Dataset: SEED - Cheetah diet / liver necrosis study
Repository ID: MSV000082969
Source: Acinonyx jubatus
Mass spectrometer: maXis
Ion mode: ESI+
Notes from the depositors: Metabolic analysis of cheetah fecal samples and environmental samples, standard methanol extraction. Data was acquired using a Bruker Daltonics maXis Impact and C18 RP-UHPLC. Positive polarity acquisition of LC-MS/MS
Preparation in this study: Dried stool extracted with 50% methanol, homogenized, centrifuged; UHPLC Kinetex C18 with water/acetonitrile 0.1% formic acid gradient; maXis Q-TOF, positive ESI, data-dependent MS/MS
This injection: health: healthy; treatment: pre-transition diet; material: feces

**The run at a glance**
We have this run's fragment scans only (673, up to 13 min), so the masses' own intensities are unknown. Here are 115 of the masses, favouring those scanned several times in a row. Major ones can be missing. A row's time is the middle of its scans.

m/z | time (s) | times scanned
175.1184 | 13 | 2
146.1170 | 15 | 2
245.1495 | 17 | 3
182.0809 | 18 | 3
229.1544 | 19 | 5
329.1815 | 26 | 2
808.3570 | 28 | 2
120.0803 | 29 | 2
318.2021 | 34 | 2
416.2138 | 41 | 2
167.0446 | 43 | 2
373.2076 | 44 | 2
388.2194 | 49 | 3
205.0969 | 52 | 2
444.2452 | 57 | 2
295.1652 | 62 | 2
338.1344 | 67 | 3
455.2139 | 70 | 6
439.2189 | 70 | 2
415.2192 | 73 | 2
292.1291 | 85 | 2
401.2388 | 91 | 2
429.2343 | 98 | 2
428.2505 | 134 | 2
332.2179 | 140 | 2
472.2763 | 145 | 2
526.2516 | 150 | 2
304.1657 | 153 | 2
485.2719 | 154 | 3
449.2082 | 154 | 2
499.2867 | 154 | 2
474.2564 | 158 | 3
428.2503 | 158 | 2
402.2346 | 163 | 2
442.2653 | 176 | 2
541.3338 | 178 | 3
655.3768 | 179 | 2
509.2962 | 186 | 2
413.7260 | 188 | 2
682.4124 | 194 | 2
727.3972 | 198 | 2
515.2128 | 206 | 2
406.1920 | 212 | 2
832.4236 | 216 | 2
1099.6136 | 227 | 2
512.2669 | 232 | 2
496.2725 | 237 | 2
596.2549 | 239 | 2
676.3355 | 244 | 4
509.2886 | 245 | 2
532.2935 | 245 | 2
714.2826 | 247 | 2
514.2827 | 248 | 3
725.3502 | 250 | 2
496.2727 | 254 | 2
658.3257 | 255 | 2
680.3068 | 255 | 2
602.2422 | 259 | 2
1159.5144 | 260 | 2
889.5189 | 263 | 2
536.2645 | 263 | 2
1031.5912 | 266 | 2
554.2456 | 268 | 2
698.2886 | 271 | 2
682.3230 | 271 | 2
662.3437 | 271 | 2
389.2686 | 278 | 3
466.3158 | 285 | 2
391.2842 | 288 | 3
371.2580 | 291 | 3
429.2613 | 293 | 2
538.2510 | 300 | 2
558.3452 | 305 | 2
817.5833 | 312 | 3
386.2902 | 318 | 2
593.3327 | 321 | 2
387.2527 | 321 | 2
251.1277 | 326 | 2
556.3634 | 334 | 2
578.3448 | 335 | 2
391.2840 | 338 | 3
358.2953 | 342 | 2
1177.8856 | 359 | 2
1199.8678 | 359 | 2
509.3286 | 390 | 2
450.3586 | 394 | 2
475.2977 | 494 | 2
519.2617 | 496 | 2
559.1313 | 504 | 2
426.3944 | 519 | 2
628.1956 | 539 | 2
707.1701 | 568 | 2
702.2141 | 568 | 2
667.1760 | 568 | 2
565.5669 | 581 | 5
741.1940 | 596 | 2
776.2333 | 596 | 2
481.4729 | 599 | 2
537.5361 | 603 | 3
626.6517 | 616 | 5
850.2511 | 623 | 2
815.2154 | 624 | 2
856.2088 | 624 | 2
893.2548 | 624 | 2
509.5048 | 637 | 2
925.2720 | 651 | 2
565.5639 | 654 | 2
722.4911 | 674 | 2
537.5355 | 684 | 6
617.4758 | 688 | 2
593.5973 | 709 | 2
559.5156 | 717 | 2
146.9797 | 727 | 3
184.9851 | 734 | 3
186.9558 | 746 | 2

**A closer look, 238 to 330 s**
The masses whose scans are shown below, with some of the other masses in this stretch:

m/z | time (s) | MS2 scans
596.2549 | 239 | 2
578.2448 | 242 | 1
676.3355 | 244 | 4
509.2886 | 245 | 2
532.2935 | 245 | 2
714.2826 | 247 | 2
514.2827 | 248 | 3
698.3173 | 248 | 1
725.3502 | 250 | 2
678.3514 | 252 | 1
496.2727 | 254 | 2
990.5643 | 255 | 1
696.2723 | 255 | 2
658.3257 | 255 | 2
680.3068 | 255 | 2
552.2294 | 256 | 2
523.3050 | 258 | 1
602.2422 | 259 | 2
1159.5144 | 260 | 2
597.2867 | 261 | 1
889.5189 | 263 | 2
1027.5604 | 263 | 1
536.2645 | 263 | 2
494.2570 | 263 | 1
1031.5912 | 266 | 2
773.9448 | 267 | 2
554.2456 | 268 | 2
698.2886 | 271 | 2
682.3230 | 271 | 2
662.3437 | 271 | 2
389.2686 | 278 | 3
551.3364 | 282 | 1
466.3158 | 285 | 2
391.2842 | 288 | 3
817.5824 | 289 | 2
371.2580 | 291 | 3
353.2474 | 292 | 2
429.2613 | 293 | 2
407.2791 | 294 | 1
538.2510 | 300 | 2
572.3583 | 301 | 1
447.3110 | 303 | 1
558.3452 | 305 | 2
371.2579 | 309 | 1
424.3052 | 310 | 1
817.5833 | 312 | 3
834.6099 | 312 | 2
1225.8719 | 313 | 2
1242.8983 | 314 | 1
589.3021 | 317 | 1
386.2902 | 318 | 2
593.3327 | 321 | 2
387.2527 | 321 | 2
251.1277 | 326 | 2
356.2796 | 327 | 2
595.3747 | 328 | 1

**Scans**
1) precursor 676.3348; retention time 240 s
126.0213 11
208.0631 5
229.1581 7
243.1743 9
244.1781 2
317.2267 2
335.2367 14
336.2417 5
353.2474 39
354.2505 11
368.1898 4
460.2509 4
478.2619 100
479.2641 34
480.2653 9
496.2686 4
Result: C32H54NO12S+; most likely C32H53NO12S as [M+H]+. No structure assigned.
Assigned peaks:
- 126.0213 C2H8NO3S+
- 208.0631 C7H14NO4S+
- 229.1581 C16H21O+
- 243.1743 C17H23O+
- 335.2367 C24H31O+
- 353.2474 C24H33O2+
- 368.1898 C15H30NO9+
- 496.2686 C29H38NO6+
Chance of each structure for C32H53NO12S [M+H]+:
- CC(CCC(=O)NCCS(=O)(=O)O)C1CCC2C3C(O)CC4CC(=O)CCC4(C)C3CC(OC3OC(CO)C(O)C(O)C3O)C12C (in silico), p=7%
- CC(CCC(=O)NCCS(=O)(=O)O)C1CCC2C3C(OC4OC(CO)C(O)C(O)C4O)CC4CC(=O)CCC4(C)C3CC(O)C12C (in silico), p=3%
- other, p=90%

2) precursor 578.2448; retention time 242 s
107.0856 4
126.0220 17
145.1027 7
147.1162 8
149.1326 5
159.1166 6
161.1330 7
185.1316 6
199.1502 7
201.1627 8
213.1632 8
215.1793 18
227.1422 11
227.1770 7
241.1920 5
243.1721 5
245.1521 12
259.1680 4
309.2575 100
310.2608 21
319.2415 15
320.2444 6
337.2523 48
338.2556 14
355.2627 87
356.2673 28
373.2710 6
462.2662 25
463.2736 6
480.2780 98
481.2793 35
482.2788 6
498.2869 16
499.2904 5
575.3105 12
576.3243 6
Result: C26H44NO9S2+; most likely C26H43NO9S2 as [M+H]+. No structure assigned. Class: Steroids and steroid derivatives.
Assigned peaks:
- 107.0856 C8H11+
- 126.0220 C2H8NO3S+
- 147.1162 C11H15+
- 149.1326 C11H17+
- 159.1166 C12H15+
- 185.1316 C14H17+
- 199.1502 C12H23S+
- 201.1627 C15H21+
- 213.1632 C16H21+
- 215.1793 C16H23+
- 227.1422 C16H19O+
- 245.1521 C16H21O2+
- 259.1680 C17H23O2+
- 309.2575 C23H33+
- 319.2415 C24H31+
- 337.2523 C24H33O+
- 355.2627 C24H35O2+
- 373.2710 C24H37O3+
- 462.2662 C22H40NO9+
- 480.2780 C26H42NO5S+
- 498.2869 C26H44NO6S+
Chance of each structure for C26H43NO9S2 [M+H]+:
- CC(CCC(=O)NCCS(=O)(=O)O)C1CCC2C3CCC4CC(OS(=O)(=O)O)CCC4(C)C3CC(=O)C12C (in silico), p=15%
- other, p=85%

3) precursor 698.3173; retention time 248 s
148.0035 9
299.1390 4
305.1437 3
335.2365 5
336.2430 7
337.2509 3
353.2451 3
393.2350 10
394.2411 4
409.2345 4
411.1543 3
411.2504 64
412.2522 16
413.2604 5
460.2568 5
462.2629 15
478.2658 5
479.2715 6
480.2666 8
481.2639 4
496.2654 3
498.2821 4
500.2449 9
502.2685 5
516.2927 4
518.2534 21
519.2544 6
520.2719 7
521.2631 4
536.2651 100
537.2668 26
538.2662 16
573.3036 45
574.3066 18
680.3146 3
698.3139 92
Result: Comes out with scan 1, and the two masses fit one molecule, C32H53NO12S, as [M+H]+ there and [M+Na]+ here. That would make the ion C32H53NNaO12S+.
Assigned peaks:
- 148.0035 C2H7NNaO3S+
- 411.2504 C24H36NaO4+
- 460.2568 C19H42NO9S+
- 502.2685 C21H44NO10S+
- 518.2534 C26H41NNaO6S+
- 698.3139 C32H53NNaO12S+ (precursor)

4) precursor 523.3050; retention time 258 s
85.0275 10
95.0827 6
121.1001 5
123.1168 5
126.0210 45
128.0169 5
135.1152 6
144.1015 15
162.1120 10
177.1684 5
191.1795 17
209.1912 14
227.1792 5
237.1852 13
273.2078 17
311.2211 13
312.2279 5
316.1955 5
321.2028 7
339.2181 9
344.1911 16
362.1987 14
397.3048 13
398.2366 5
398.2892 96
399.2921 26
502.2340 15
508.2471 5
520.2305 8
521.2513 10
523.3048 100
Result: C24H47N2O8S+; most likely C24H46N2O8S as [M+H]+. No structure assigned.
Assigned peaks:
- 85.0275 C4H5O2+
- 121.1001 C9H13+
- 123.1168 C9H15+
- 126.0210 C2H8NO3S+
- 128.0169 C5H6NOS+
- 144.1015 C7H14NO2+
- 162.1120 C7H16NO3+
- 191.1795 C14H23+
- 227.1792 C17H23+
- 237.1852 C15H25O2+
- 273.2078 C18H27NO+•
- 311.2211 C18H31O4+
- 339.2181 C16H35O5S+
- 362.1987 C17H32NO5S+
- 397.3048 C22H41N2O4+
- 398.2366 C21H36NO4S+
- 398.2892 C22H40NO5+
- 523.3048 C24H47N2O8S+ (precursor)
Chance of each structure for C24H46N2O8S [M+H]+:
- C[N+](C)(C)CC(CC(=O)[O-])OC(=O)CCCCCCCCCCCCCC(=O)NCCS(=O)(=O)O (in silico), p=22%
- other, p=78%

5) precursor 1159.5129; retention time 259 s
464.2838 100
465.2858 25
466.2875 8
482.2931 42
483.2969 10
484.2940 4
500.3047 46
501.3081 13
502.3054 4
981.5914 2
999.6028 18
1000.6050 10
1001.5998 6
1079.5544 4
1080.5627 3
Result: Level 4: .

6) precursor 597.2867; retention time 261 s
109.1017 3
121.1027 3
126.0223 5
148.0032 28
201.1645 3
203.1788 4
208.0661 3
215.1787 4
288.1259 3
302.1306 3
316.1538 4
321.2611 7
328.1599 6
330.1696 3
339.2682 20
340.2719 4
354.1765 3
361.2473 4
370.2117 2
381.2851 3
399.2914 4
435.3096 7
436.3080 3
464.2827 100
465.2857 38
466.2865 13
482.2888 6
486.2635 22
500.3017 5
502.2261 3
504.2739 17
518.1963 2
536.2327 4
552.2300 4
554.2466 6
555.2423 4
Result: [M+NH4]+ of C26H45NO9S2; probably taurodeoxycholic acid 3-sulfate, CC(CCC(=O)NCCS(=O)(=O)O)C1CCC2C3CCC4CC(OS(=O)(=O)O)CCC4(C)C3CC(O)C12C or a near isomer. Class: Steroids and steroid derivatives.
Assigned peaks:
- 126.0223 C2H8NO3S+
- 215.1787 C16H23+
- 316.1538 C18H22NO4+
- 339.2682 C24H35O+
- 486.2635 C25H42O7S+•
- 500.3017 C26H46NO6S+
- 504.2739 C25H44O8S+•
- 536.2327 C24H42NO8S2+
Chance of each structure for C26H45NO9S2 [M+NH4]+:
- taurodeoxycholic acid 3-sulfate, CC(CCC(=O)NCCS(=O)(=O)O)C1CCC2C3CCC4CC(OS(=O)(=O)O)CCC4(C)C3CC(O)C12C, p=45%
- Taurochenodeoxycholic acid 3-sulfate, CC(CCC(=O)NCCS(=O)(=O)O)C1CCC2C3C(O)CC4CC(OS(=O)(=O)O)CCC4(C)C3CCC12C, p=21%
- Taurochenodeoxycholic acid 7-sulfate, CC(CCC(=O)NCCS(=O)(=O)O)C1CCC2C3C(OS(=O)(=O)O)CC4CC(O)CCC4(C)C3CCC12C, p=4%
- other, p=30%

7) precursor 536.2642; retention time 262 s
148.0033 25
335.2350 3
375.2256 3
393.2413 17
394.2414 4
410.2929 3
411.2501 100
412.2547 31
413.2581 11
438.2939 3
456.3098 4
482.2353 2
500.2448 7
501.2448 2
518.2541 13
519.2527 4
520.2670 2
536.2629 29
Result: [M+Na]+ of C26H43NO7S; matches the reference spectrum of CC(CCC(=O)NCCS(=O)(=O)O)C1CCC2C3C(O)CC4CC(=O)CCC4(C)C3CC(O)C12C. No standard was run, so an isomer is possible.
Assigned peaks:
- 393.2413 C21H38NaO3S+
- 394.2414 C22H36NO3S+
- 411.2501 C24H36NaO4+
- 518.2541 C26H41NNaO6S+
- 536.2629 C26H43NNaO7S+ (precursor)

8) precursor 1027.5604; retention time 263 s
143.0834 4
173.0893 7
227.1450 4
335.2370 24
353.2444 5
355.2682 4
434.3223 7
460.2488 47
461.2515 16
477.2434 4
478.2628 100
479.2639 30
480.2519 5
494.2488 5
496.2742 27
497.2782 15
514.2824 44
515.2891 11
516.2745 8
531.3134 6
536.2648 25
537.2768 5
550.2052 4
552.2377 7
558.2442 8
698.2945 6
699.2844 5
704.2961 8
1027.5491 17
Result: Comes out with scan 7, and the two masses fit one molecule, C26H43NO7S, as [M+Na]+ there and [2M+H]+ here. That would make the ion C52H87N2O14S2+.
Assigned peaks:
- 227.1450 C13H23OS+
- 335.2370 C24H31O+
- 353.2444 C16H37N2O4S+
- 480.2519 C32H34NO3+
- 494.2488 C33H36NOS+
- 699.2844 C34H51O11S2+
- 704.2961 C29H54NO14S2+
- 1027.5491 C52H87N2O14S2+ (precursor)
Chance of each structure for C26H43NO7S [2M+H]+:
- 7-oxo-taurodeoxycholate, CC(CCC(=O)NCCS(=O)(=O)O)C1CCC2C3C(=O)CC4CC(O)CCC4(C)C3CC(O)C12C, p=18%
- other, p=82%

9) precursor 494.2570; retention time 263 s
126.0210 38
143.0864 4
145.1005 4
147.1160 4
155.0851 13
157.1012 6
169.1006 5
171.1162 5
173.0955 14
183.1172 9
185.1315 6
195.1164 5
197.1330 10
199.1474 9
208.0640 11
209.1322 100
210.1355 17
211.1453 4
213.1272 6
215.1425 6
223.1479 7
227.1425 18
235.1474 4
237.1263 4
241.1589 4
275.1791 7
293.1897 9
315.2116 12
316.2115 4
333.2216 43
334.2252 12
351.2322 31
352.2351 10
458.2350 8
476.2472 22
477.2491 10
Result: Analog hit: taurohyocholic acid | CC(CCC(=O)NCCS(=O)(=O)O)C1CCC2C3C(O)C(O)C4CC(O)CCC4(C)C3CCC12C | [M+H-H2O]+ | delta -4.0313 | -H4. That gives C26H40NO6S+. Treat the relationship as a lead only.
Assigned peaks:
- 126.0210 C2H8NO3S+
- 145.1005 C11H13+
- 147.1160 C11H15+
- 155.0851 C12H11+
- 157.1012 C12H13+
- 169.1006 C13H13+
- 171.1162 C13H15+
- 173.0955 C12H13O+
- 183.1172 C14H15+
- 185.1315 C14H17+
- 195.1164 C15H15+
- 199.1474 C15H19+
- 208.0640 C7H14NO4S+
- 209.1322 C16H17+
- 223.1479 C17H19+
- 227.1425 C16H19O+
- 235.1474 C18H19+
- 237.1263 C17H17O+
- 241.1589 C17H21O+
- 315.2116 C21H31S+
- 316.2115 C16H30NO5+
- 333.2216 C24H29O+
- 351.2322 C24H31O2+
- 458.2350 C26H36NO4S+
- 476.2472 C26H38NO5S+

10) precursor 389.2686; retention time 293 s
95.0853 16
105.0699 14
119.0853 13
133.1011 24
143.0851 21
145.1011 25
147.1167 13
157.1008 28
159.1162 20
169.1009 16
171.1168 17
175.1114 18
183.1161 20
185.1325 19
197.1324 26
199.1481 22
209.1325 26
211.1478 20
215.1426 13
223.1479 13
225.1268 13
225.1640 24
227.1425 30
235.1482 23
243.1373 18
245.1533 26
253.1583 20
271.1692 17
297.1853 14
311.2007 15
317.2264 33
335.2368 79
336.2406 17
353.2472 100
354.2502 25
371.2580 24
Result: The ion is C24H37O4+. Class: Steroids and steroid derivatives.
Assigned peaks:
- 95.0853 C7H11+
- 105.0699 C8H9+
- 119.0853 C9H11+
- 133.1011 C10H13+
- 143.0851 C11H11+
- 145.1011 C11H13+
- 147.1167 C11H15+
- 157.1008 C12H13+
- 159.1162 C12H15+
- 169.1009 C13H13+
- 171.1168 C13H15+
- 175.1114 C12H15O+
- 183.1161 C14H15+
- 185.1325 C14H17+
- 197.1324 C15H17+
- 199.1481 C15H19+
- 209.1325 C16H17+
- 211.1478 C16H19+
- 215.1426 C15H19O+
- 225.1640 C17H21+
- 227.1425 C16H19O+
- 243.1373 C16H19O2+
- 245.1533 C16H21O2+
- 271.1692 C18H23O2+
- 311.2007 C21H27O2+
- 317.2264 C24H29+
- 335.2368 C24H31O+
- 353.2472 C24H33O2+
- 371.2580 C24H35O3+

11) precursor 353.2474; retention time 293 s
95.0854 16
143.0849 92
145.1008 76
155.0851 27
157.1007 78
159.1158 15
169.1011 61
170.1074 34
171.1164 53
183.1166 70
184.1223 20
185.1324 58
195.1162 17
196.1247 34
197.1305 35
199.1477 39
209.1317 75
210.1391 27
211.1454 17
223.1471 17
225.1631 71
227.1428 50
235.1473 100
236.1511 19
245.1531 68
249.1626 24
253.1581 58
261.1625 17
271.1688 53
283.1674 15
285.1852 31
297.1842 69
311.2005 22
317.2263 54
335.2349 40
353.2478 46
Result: The ion is C24H33O2+. Class: Steroids and steroid derivatives. Possibly formed in the source.
Assigned peaks:
- 95.0854 C7H11+
- 143.0849 C11H11+
- 145.1008 C11H13+
- 155.0851 C12H11+
- 157.1007 C12H13+
- 159.1158 C12H15+
- 169.1011 C13H13+
- 171.1164 C13H15+
- 183.1166 C14H15+
- 185.1324 C14H17+
- 195.1162 C15H15+
- 196.1247 C15H16+•
- 199.1477 C15H19+
- 209.1317 C16H17+
- 210.1391 C16H18+•
- 223.1471 C17H19+
- 225.1631 C17H21+
- 227.1428 C16H19O+
- 235.1473 C18H19+
- 245.1531 C16H21O2+
- 249.1626 C19H21+
- 253.1581 C18H21O+
- 271.1688 C18H23O2+
- 283.1674 C19H23O2+
- 285.1852 C19H25O2+
- 297.1842 C20H25O2+
- 311.2005 C21H27O2+
- 317.2263 C24H29+
- 335.2349 C24H31O+
- 353.2478 C24H33O2+ (precursor)

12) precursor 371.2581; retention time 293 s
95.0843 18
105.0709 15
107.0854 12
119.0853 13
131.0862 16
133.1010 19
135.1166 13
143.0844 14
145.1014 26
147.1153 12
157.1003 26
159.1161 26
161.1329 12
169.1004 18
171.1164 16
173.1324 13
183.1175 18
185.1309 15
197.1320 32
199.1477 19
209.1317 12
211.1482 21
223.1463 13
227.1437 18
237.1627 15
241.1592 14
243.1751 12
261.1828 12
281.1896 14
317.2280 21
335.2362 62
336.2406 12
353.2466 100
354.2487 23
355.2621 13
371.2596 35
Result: The ion is C24H35O3+. Class: Steroids and steroid derivatives. Possibly formed in the source.
Assigned peaks:
- 95.0843 C7H11+
- 107.0854 C8H11+
- 119.0853 C9H11+
- 133.1010 C10H13+
- 135.1166 C10H15+
- 143.0844 C11H11+
- 145.1014 C11H13+
- 157.1003 C12H13+
- 159.1161 C12H15+
- 161.1329 C12H17+
- 169.1004 C13H13+
- 171.1164 C13H15+
- 173.1324 C13H17+
- 197.1320 C15H17+
- 199.1477 C15H19+
- 209.1317 C16H17+
- 211.1482 C16H19+
- 237.1627 C18H21+
- 241.1592 C17H21O+
- 261.1828 C17H25O2+
- 281.1896 C20H25O+
- 335.2362 C24H31O+
- 353.2466 C24H33O2+
- 371.2596 C24H35O3+ (precursor)

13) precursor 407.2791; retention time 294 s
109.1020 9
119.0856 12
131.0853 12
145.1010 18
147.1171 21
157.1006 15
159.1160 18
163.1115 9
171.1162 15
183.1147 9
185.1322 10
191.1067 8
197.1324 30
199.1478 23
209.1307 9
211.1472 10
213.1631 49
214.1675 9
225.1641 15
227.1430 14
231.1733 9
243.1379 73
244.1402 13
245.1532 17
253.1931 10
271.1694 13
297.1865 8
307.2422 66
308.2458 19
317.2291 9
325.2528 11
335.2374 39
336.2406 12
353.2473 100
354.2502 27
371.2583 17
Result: [M+H]+ of 3-alpha-7-beta-12-keto (C24H38O5); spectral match. CC(CCC(=O)O)C1CCC2C3C(O)CC4CC(O)CCC4(C)C3CC(=O)C12C.
Assigned peaks:
- 119.0856 C9H11+
- 131.0853 C10H11+
- 145.1010 C11H13+
- 147.1171 C11H15+
- 157.1006 C12H13+
- 159.1160 C12H15+
- 163.1115 C11H15O+
- 171.1162 C13H15+
- 185.1322 C14H17+
- 191.1067 C12H15O2+
- 197.1324 C15H17+
- 199.1478 C15H19+
- 211.1472 C16H19+
- 213.1631 C16H21+
- 231.1733 C16H23O+
- 245.1532 C16H21O2+
- 307.2422 C23H31+
- 325.2528 C23H33O+
- 335.2374 C24H31O+
- 353.2473 C24H33O2+
- 371.2583 C24H35O3+

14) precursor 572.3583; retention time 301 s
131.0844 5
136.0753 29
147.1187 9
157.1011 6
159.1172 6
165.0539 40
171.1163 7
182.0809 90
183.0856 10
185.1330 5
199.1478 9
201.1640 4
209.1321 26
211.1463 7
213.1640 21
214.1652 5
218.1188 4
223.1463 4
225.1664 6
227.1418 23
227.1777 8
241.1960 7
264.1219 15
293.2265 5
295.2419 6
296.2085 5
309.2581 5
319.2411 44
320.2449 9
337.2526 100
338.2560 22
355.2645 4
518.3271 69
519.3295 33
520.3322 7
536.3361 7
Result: C33H49NO7, seen as [M+H]+. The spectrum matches Tyr-CA, CC(CCC(=O)NC(Cc1ccc(O)cc1)C(=O)O)C1CCC2C3C(O)CC4CC(O)CCC4(C)C3CC(O)C12C (MSI level 2). A positional isomer or stereoisomer could give the same spectrum.
Assigned peaks:
- 136.0753 C8H10NO+ tyrosine immonium
- 157.1011 C12H13+
- 159.1172 C12H15+
- 165.0539 C9H9O3+ (*C(Cc1ccc(O)cc1)C(=O)O)
- 171.1163 C13H15+
- 182.0809 C9H12NO3+ (*NC(Cc1ccc(O)cc1)C(=O)O)
- 199.1478 C15H19+
- 201.1640 C15H21+
- 209.1321 C16H17+
- 213.1640 C16H21+
- 227.1418 C16H19O+
- 227.1777 C17H23+
- 264.1219 C14H18NO4+ (*C(C)CCC(=O)NC(Cc1ccc(O)cc1)C(=O)O)
- 293.2265 C22H29+
- 295.2419 C22H31+
- 309.2581 C23H33+
- 319.2411 C24H31+
- 337.2526 C24H33O+
- 518.3271 C33H44NO4+
- 536.3361 C33H46NO5+

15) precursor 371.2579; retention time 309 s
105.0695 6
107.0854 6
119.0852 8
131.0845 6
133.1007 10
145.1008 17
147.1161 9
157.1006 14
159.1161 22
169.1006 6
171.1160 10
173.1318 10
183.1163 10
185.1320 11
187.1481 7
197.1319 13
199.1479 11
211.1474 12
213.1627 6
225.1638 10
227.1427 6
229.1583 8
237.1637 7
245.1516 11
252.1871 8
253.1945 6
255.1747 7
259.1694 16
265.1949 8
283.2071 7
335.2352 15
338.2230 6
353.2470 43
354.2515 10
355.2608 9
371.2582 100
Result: The ion is C24H35O3+. Class: Steroids and steroid derivatives. Possibly formed in the source.
Assigned peaks:
- 105.0695 C8H9+
- 107.0854 C8H11+
- 119.0852 C9H11+
- 131.0845 C10H11+
- 133.1007 C10H13+
- 145.1008 C11H13+
- 147.1161 C11H15+
- 157.1006 C12H13+
- 159.1161 C12H15+
- 169.1006 C13H13+
- 171.1160 C13H15+
- 173.1318 C13H17+
- 183.1163 C14H15+
- 185.1320 C14H17+
- 187.1481 C14H19+
- 197.1319 C15H17+
- 199.1479 C15H19+
- 211.1474 C16H19+
- 213.1627 C16H21+
- 225.1638 C17H21+
- 227.1427 C16H19O+
- 229.1583 C16H21O+
- 237.1637 C18H21+
- 245.1516 C16H21O2+
- 252.1871 C19H24+•
- 253.1945 C19H25+
- 255.1747 C18H23O+
- 259.1694 C17H23O2+
- 265.1949 C20H25+
- 335.2352 C24H31O+
- 338.2230 C23H30O2+•
- 353.2470 C24H33O2+
- 371.2582 C24H35O3+ (precursor)

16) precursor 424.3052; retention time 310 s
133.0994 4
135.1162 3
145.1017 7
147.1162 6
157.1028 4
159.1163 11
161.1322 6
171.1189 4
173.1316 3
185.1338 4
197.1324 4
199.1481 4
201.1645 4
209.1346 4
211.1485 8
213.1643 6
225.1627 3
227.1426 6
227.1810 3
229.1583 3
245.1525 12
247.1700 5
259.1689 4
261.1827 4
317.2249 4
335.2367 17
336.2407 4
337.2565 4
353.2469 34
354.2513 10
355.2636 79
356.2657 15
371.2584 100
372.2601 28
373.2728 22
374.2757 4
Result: [M+NH4]+ of C24H38O5; probably 3-Dehydrocholic acid, CC(CCC(=O)O)C1CCC2C3C(O)CC4CC(=O)CCC4(C)C3CC(O)C12C or a near isomer. Class: Steroids and steroid derivatives.
Assigned peaks:
- 145.1017 C11H13+
- 147.1162 C11H15+
- 159.1163 C12H15+
- 161.1322 C12H17+
- 211.1485 C16H19+
- 227.1426 C16H19O+
- 335.2367 C24H31O+
- 353.2469 C24H33O2+
- 371.2584 C24H35O3+
Chance of each structure for C24H38O5 [M+NH4]+:
- 3-Dehydrocholic acid, CC(CCC(=O)O)C1CCC2C3C(O)CC4CC(=O)CCC4(C)C3CC(O)C12C, p=37%
- other, p=63%

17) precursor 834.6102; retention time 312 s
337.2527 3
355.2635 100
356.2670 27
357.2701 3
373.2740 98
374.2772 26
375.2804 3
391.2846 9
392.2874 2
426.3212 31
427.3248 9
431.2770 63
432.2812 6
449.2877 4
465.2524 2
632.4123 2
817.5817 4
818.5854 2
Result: The ion is C48H84NO10+. Class: Steroids and steroid derivatives.
Assigned peaks:
- 355.2635 C24H35O2+
- 373.2740 C24H37O3+
- 391.2846 C24H39O4+
- 426.3212 C24H44NO5+
- 431.2770 C26H39O5+

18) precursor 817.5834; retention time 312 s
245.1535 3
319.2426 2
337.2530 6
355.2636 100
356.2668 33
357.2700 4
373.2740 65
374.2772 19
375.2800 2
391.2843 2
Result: The ion is C48H81O10+. Class: Steroids and steroid derivatives.
Assigned peaks:
- 337.2530 C24H33O+
- 355.2636 C24H35O2+
- 373.2740 C24H37O3+

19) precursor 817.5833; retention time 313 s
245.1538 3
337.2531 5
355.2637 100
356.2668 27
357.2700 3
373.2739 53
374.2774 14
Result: The ion is C48H81O10+. Class: Steroids and steroid derivatives.
Assigned peaks:
- 337.2531 C24H33O+
- 355.2637 C24H35O2+
- 373.2739 C24H37O3+

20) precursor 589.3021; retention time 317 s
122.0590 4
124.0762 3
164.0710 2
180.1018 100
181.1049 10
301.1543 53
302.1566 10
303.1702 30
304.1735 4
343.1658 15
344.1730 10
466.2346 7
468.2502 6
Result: C33H41N4O6+; most likely C33H40N4O6 as [M+H]+. No structure assigned. Class: Tetrapyrroles and derivatives.
Assigned peaks:
- 180.1018 C10H14NO2+
- 301.1543 C17H21N2O3+
- 303.1702 C17H23N2O3+
- 343.1658 C19H23N2O4+
- 344.1730 C22H22N3O+
Chance of each structure for C33H40N4O6 [M+H]+:
- C=CC1=C(C)C(Cc2[nH]c(Cc3[nH]c(CC4NC(=O)C(C)=C4C=C)c(C)c3CCC(=O)O)c(CCC(=O)O)c2C)NC1=O, p=40%
- C=CC1=C(C)C(Cc2[nH]c(Cc3[nH]c(CC4NC(=O)C(C=C)=C4C)c(C)c3CCC(=O)O)c(CCC(=O)O)c2C)NC1=O (in silico), p=3%
- other, p=57%

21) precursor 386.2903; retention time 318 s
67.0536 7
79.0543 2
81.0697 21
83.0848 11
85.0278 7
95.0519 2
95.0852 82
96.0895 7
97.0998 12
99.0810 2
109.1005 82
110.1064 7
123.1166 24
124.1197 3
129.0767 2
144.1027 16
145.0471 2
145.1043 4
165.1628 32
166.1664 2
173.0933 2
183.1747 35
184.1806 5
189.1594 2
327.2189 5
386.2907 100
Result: The ion is C21H40NO5+.
Assigned peaks:
- 67.0536 C5H7+
- 81.0697 C6H9+
- 83.0848 C6H11+
- 85.0278 C4H5O2+
- 95.0852 C7H11+
- 109.1005 C8H13+
- 123.1166 C9H15+
- 165.1628 C12H21+
- 183.1747 C12H23O+
- 386.2907 C21H40NO5+ (precursor)

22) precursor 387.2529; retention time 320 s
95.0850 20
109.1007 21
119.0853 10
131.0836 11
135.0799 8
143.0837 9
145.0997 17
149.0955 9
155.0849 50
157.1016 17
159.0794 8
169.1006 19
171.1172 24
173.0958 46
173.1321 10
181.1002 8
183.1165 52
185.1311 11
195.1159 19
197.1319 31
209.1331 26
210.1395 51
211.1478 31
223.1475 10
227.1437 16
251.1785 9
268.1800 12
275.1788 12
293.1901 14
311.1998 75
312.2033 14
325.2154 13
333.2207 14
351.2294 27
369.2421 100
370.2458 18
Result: The ion is C24H35O4+. Class: Steroids and steroid derivatives.
Assigned peaks:
- 95.0850 C7H11+
- 109.1007 C8H13+
- 119.0853 C9H11+
- 135.0799 C9H11O+
- 145.0997 C11H13+
- 149.0955 C10H13O+
- 155.0849 C12H11+
- 157.1016 C12H13+
- 159.0794 C11H11O+
- 169.1006 C13H13+
- 171.1172 C13H15+
- 173.0958 C12H13O+
- 173.1321 C13H17+
- 181.1002 C14H13+
- 183.1165 C14H15+
- 185.1311 C14H17+
- 195.1159 C15H15+
- 197.1319 C15H17+
- 210.1395 C16H18+•
- 211.1478 C16H19+
- 223.1475 C17H19+
- 251.1785 C19H23+
- 275.1788 C21H23+
- 293.1901 C21H25O+
- 311.1998 C21H27O2+
- 325.2154 C22H29O2+
- 333.2207 C24H29O+
- 351.2294 C24H31O2+
- 369.2421 C24H33O3+
Chance of each structure:
- 12alpha-hydroxy-3-oxochola-4,6-dien-24-oate, CC(CCC(=O)O)C1CCC2C3C=CC4=CC(=O)CCC4(C)C3CC(O)C12C as [M+H]+, p=30%
- 7alpha,12alpha-dihydroxy-3-oxochol-4-en-24-oate, CC(CCC(=O)O)C1CCC2C3C(O)CC4=CC(=O)CCC4(C)C3CC(O)C12C as [M+H-H2O]+, p=5%
- other, p=65%

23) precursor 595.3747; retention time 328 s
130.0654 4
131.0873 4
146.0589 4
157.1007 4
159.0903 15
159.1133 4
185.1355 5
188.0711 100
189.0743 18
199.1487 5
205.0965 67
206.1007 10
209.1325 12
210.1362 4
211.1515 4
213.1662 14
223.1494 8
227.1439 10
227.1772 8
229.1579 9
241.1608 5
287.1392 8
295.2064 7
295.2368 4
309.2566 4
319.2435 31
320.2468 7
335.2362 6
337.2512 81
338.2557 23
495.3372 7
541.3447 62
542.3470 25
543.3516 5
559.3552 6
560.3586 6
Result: Putatively Trp-CA (C35H50N2O6, [M+H]+): CC(CCC(=O)NC(Cc1c[nH]c2ccccc12)C(=O)O)C1CCC2C3C(O)CC4CC(O)CCC4(C)C3CC(O)C12C.
Assigned peaks:
- 130.0654 C9H8N+ indolylmethyl (quinolinium)
- 146.0589 C9H8NO+
- 159.0903 C10H11N2+ tryptophan immonium
- 205.0965 C11H13N2O2+ (*NC(Cc1c[nH]c2ccccc12)C(=O)O)
- 209.1325 C16H17+
- 229.1579 C16H21O+
- 287.1392 C16H19N2O3+ (*C(C)CCC(=O)NC(Cc1c[nH]c2ccccc12)C(=O)O)
- 295.2368 C17H31N2O2+
- 309.2566 C23H33+
- 337.2512 C24H33O+
- 495.3372 C34H43N2O+

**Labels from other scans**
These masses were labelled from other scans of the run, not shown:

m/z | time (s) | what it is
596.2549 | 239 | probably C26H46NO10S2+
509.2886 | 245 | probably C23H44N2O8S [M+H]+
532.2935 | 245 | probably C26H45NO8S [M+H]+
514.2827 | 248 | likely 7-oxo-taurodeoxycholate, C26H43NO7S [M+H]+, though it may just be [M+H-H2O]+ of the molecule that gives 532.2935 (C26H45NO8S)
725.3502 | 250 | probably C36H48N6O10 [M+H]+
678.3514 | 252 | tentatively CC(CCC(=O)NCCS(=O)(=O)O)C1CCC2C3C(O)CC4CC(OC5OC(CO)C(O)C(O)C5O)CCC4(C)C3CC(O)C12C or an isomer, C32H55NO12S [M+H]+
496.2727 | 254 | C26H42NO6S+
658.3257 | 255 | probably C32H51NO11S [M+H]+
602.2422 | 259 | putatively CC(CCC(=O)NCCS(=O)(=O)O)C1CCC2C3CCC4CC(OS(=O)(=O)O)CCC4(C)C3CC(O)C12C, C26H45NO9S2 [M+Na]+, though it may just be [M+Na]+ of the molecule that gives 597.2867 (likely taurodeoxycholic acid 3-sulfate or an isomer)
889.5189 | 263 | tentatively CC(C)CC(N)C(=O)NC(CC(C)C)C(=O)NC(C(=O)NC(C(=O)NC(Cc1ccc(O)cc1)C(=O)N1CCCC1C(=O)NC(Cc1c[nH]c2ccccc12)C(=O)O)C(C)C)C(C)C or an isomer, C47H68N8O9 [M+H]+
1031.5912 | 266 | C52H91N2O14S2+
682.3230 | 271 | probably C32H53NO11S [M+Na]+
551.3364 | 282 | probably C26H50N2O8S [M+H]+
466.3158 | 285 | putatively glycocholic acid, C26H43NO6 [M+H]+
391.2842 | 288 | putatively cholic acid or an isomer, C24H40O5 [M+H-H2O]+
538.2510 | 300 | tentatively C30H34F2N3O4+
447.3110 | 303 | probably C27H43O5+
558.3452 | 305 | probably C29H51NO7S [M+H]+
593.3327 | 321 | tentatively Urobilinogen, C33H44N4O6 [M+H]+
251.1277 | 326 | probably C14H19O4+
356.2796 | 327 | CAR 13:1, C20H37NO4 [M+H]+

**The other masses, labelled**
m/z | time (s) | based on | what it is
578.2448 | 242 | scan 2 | probably C26H43NO9S2 [M+H]+
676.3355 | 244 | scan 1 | probably C32H53NO12S [M+H]+
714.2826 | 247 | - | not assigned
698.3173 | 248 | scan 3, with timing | probably [M+Na]+ of the molecule that gives 676.3355 (C32H53NO12S)
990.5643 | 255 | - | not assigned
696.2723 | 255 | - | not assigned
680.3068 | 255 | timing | probably [M+Na]+ of the molecule that gives 658.3257 (C32H51NO11S)
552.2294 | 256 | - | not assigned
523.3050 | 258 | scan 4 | probably C24H46N2O8S [M+H]+
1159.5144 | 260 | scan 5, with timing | probably [2M+H]+ of the molecule that gives 597.2867 (likely taurodeoxycholic acid 3-sulfate or an isomer)
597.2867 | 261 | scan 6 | likely taurodeoxycholic acid 3-sulfate or an isomer, C26H45NO9S2 [M+NH4]+
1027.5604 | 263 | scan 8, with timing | probably [2M+H]+ of the molecule that gives 536.2645 (C26H43NO7S)
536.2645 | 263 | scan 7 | putatively CC(CCC(=O)NCCS(=O)(=O)O)C1CCC2C3C(O)CC4CC(=O)CCC4(C)C3CC(O)C12C, C26H43NO7S [M+Na]+
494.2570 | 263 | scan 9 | C26H40NO6S+
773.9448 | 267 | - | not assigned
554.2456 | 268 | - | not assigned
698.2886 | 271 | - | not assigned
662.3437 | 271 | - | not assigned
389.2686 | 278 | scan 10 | C24H37O4+
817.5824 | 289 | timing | probably [2M+H]+ of the molecule that gives 391.2842 (putatively cholic acid or an isomer)
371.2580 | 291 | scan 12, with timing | probably [M+H-2H2O]+ of the molecule that gives 407.2791 (putatively 3-alpha-7-beta-12-keto)
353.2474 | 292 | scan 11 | C24H33O2+
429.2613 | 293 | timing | probably [M+Na]+ of the molecule that gives 407.2791 (putatively 3-alpha-7-beta-12-keto)
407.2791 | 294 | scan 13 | putatively 3-alpha-7-beta-12-keto, C24H38O5 [M+H]+
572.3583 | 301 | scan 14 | putatively Tyr-CA, C33H49NO7 [M+H]+
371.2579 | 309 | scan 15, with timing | probably [M+H-2H2O]+ of the molecule that gives 424.3052 (likely 3-Dehydrocholic acid or an isomer)
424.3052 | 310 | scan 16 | likely 3-Dehydrocholic acid or an isomer, C24H38O5 [M+NH4]+
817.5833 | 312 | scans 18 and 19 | C48H81O10+
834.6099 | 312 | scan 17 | C48H84NO10+
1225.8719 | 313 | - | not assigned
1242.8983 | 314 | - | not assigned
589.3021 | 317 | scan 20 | probably C33H40N4O6 [M+H]+
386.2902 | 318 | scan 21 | C21H40NO5+
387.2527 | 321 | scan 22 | C24H35O4+
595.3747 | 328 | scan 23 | putatively Trp-CA, C35H50N2O6 [M+H]+

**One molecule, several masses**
- At 244 s, 2 masses probably come from one molecule, C32H53NO12S: 676.3355 [M+H]+ and 698.3173 [M+Na]+.
- At 255 s, 2 masses probably come from one molecule, C32H51NO11S: 658.3257 [M+H]+ and 680.3068 [M+Na]+.
- At 261 s, 2 masses probably come from one molecule, likely taurodeoxycholic acid 3-sulfate or an isomer (C26H45NO9S2): 597.2867 [M+NH4]+ and 1159.5144 [2M+H]+.
- At 263 s, 2 masses probably come from one molecule, putatively CC(CCC(=O)NCCS(=O)(=O)O)C1CCC2C3C(O)CC4CC(=O)CCC4(C)C3CC(O)C12C (C26H43NO7S): 536.2645 [M+Na]+ and 1027.5604 [2M+H]+.
- At 288 s, 2 masses probably come from one molecule, putatively cholic acid or an isomer (C24H40O5): 391.2842 [M+H-H2O]+ and 817.5824 [2M+H]+.
- At 294 s, 3 masses probably come from one molecule, putatively 3-alpha-7-beta-12-keto (C24H38O5): 407.2791 [M+H]+, 429.2613 [M+Na]+ and 371.2580 [M+H-2H2O]+.
- At 310 s, 2 masses probably come from one molecule, likely 3-Dehydrocholic acid or an isomer (C24H38O5): 424.3052 [M+NH4]+ and 371.2579 [M+H-2H2O]+.